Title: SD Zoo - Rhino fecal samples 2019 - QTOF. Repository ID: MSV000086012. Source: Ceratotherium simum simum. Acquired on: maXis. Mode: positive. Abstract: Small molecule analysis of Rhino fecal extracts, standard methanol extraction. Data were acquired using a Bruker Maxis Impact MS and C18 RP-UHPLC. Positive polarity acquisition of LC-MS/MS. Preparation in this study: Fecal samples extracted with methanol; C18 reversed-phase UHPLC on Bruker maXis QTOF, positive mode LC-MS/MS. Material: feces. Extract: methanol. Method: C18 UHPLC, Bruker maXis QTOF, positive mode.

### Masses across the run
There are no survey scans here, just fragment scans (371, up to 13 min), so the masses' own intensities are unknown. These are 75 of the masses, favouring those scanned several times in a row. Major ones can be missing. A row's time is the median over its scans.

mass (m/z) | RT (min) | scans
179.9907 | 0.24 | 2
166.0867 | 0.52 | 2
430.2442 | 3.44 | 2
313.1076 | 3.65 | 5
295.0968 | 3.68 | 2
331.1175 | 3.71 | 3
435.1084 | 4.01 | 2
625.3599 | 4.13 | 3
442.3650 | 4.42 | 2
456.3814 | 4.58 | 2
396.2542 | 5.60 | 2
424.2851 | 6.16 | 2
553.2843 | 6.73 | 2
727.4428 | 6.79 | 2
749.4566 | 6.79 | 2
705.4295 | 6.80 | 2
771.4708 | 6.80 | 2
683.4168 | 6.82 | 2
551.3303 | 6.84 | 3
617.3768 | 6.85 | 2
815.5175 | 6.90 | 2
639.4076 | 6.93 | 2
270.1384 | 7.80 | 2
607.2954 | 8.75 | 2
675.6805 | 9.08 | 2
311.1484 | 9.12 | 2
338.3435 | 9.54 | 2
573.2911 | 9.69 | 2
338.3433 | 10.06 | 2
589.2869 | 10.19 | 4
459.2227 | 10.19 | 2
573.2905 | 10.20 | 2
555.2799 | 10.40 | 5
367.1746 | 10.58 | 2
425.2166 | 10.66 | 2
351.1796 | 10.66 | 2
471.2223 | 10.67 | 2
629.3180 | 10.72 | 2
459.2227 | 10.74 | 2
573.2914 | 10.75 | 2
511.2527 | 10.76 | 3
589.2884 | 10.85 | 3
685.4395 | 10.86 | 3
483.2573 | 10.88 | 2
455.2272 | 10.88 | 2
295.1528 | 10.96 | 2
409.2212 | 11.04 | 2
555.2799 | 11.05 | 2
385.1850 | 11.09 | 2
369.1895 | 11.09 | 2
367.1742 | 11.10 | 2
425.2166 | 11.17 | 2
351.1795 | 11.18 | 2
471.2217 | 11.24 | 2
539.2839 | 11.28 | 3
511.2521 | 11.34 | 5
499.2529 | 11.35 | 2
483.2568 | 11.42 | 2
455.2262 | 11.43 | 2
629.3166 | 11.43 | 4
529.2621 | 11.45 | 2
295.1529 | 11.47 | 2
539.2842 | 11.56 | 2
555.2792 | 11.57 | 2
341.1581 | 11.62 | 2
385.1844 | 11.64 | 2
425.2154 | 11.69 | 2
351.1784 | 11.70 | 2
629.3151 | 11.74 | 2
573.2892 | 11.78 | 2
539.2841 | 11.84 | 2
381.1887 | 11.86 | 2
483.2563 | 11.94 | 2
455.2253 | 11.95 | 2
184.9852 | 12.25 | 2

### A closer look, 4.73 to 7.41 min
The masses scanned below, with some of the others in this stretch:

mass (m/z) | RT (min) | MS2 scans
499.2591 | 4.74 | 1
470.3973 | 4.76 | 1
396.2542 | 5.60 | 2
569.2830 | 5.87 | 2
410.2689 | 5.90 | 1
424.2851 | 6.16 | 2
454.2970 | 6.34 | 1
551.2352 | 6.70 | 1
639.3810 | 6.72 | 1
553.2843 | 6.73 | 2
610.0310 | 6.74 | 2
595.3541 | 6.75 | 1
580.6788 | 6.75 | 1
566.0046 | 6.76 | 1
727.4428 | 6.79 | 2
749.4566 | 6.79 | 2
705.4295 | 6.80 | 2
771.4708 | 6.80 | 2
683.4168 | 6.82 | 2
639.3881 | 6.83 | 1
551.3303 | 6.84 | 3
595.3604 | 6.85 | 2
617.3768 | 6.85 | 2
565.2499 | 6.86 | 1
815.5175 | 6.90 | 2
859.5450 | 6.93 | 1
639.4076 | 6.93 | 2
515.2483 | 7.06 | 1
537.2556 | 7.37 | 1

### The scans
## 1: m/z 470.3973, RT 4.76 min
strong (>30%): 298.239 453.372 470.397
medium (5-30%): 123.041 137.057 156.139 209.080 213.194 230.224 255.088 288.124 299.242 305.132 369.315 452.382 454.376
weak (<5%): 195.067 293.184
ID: Ion formula probably C26H52N3O4+.
Peaks:
  156.139 C9H18NO+
  195.067 C10H11O4+
  298.239 C17H32NO3+
  452.382 C26H50N3O3+ loss of H2O
  453.372 C26H49N2O4+ loss of NH3
  470.397 C26H52N3O4+ precursor

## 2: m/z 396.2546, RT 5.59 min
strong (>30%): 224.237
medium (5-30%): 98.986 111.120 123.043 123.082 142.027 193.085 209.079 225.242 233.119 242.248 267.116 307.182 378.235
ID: Ion formula probably C18H39NO6P+.
Peaks:
  142.027 C2H9NO4P+
  224.237 C15H30N+
  242.248 C15H32NO+

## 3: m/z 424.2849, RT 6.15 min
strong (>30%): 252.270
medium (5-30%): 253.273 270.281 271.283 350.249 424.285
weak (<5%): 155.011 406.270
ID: Probably LPE O-15:1, C20H42NO6P, as [M+H]+.
Peaks:
  155.011 C3H8O5P+
  252.270 C17H34N+
  270.281 C17H36NO+
  406.270 C20H41NO5P+ loss of H2O
  424.285 C20H43NO6P+ precursor

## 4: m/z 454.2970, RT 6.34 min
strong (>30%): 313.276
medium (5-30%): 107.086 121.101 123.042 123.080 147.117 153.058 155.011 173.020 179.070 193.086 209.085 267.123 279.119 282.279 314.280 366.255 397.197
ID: Tentatively the lipid LPE 16:0 (C21H44NO7P, [M+H]+). This scan alone may not settle the call.
Peaks:
  107.086 C8H11+
  121.101 C9H13+
  123.080 C8H11O+
  147.117 C11H15+
  155.011 C3H8O5P+
  173.020 C3H10O6P+
  282.279 C18H36NO+
  313.276 C19H37O3+

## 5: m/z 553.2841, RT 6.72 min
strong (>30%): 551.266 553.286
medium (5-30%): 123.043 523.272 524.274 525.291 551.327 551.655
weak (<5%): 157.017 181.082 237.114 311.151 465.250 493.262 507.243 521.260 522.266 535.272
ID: Precursor loses CO to 525.291, CH2O to 523.272, CH4O to 521.260. Formula: undetermined. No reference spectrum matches.

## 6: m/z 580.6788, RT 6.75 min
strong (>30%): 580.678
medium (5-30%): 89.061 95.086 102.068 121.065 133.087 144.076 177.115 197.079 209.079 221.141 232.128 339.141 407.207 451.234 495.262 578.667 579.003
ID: Fragments with one fitting formula: 144.076 C5H10N3O2+, 95.086 C7H11+, 89.061 C4H9O2+. Formula: undetermined. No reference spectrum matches.

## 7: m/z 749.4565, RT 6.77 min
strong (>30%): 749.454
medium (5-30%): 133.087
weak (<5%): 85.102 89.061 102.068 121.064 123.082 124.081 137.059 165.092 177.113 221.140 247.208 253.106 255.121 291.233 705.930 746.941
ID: Ion formula probably C34H69O17+. This scan alone may not settle the call.
Peaks:
  85.102 C6H13+
  123.082 C8H11O+
  133.087 C6H13O3+
  165.092 C10H13O2+
  177.113 C8H17O4+
  221.140 C10H21O5+
  247.208 C17H27O+
  253.106 C13H17O5+
  291.233 C19H31O2+
  749.454 C34H69O17+ precursor

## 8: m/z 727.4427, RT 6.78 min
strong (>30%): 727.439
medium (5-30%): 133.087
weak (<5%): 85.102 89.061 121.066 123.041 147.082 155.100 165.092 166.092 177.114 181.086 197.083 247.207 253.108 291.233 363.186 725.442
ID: Fragments with one fitting formula: 89.061 C4H9O2+, 85.102 C6H13+. Formula: undetermined. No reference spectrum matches.

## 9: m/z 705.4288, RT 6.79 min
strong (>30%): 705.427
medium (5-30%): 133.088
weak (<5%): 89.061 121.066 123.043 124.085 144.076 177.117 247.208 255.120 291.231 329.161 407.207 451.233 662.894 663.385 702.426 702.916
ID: Ion formula probably C32H65O16+. This scan alone may not settle the call.

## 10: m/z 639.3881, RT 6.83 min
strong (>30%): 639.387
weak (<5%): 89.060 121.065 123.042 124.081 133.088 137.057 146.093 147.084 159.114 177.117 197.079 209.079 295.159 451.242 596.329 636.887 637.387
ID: Fragments with one fitting formula: 89.060 C4H9O2+. Formula: undetermined. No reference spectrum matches.

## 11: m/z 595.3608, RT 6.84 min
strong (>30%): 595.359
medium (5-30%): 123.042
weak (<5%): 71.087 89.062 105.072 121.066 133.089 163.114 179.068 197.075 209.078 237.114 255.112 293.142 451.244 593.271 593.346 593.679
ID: Fragments with one fitting formula: 71.087 C5H11+. Formula: undetermined. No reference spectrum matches.

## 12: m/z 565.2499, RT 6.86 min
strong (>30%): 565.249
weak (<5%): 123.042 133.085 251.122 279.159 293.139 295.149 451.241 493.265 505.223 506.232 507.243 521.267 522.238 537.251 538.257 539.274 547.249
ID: Ion formula probably C33H33N4O5+. This scan alone may not settle the call.
Peaks:
  451.241 C30H31N2O2+
  505.223 C31H29N4O3+ loss of C2H4O2
  507.243 C31H31N4O3+ loss of C2H2O2
  522.238 C32H32N3O4+ loss of HNCO
  537.251 C32H33N4O4+ loss of CO
  565.249 C33H33N4O5+ precursor
Candidates for C33H32N4O5 [M+H]+, with the chance of each:
  C=CC1=C(C)c2nc1cc1[nH]c(cc3nc(cc4[nH]c([o+]2)c(C=C)c4C)C(C)=C3CCC(=O)O)c(CCC(=O)[O-])c1C, p=0.07
  C=CC1=C(C)C2=NC1=Cc1[nH]c(c(CCC(=O)O)c1C)C=C1N=C(C=C3N=C(O2)C(C=C)=C3C)C(C)=C1CCC(=O)O, p=0.04
  not listed, p=0.89

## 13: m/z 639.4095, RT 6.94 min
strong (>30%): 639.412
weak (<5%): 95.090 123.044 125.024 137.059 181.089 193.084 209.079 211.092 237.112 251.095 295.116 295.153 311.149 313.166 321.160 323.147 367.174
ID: Formula: undetermined. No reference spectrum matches.

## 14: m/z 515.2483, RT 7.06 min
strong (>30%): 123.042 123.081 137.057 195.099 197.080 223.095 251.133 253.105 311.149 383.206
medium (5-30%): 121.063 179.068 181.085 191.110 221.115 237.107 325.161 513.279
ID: Ion formula probably C23H40NaO11+. This scan alone may not settle the call.
Peaks:
  123.081 C8H11O+
  221.115 C11H18NaO3+
  223.095 C10H16NaO4+
  325.161 C15H26NaO6+

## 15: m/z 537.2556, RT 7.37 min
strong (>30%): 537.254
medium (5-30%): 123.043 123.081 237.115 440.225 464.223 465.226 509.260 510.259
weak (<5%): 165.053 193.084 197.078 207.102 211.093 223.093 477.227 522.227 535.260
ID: Precursor loses CO to 509.260. Ranked ion formulas (unconfirmed): C25H37N4O9+ 0.18. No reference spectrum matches.

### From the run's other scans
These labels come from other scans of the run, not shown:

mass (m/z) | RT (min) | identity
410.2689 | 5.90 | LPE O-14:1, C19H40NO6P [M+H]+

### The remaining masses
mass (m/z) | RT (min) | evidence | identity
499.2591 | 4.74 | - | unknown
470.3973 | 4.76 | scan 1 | tentatively C26H52N3O4+
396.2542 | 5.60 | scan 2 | tentatively C18H39NO6P+
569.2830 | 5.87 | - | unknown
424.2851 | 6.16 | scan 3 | likely LPE O-15:1, C20H42NO6P [M+H]+
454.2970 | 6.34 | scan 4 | tentatively LPE 16:0, C21H44NO7P [M+H]+
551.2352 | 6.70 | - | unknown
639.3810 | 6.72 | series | likely an ethoxylated polymer, one of a series with steps of C2H4O
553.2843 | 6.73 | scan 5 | unknown
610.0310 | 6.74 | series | likely an ethoxylated polymer, one of a series with steps of C2H4O
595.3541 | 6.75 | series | likely an ethoxylated polymer, one of a series with steps of C2H4O
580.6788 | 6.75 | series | likely an ethoxylated polymer, one of a series with steps of C2H4O
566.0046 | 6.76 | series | likely an ethoxylated polymer, one of a series with steps of C2H4O
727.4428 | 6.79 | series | likely an ethoxylated polymer, one of a series with steps of C2H4O
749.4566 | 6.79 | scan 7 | tentatively C34H69O17+, in a PEG-type series, so probably a contaminant
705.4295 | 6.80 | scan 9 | tentatively C32H65O16+, in a PEG-type series, so probably a contaminant
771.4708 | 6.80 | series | likely an ethoxylated polymer, one of a series with steps of C2H4O
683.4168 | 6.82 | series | likely an ethoxylated polymer, one of a series with steps of C2H4O
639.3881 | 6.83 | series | likely an ethoxylated polymer, one of a series with steps of C2H4O
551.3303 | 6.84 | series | likely an ethoxylated polymer, one of a series with steps of C2H4O
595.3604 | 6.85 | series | likely an ethoxylated polymer, one of a series with steps of C2H4O
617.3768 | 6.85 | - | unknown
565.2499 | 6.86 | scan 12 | tentatively C33H33N4O5+
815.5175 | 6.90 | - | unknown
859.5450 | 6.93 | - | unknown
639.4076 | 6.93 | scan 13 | unknown
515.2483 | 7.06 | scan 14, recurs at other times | tentatively C23H40NaO11+ (perhaps background, or a peak's tail)
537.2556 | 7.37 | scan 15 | unknown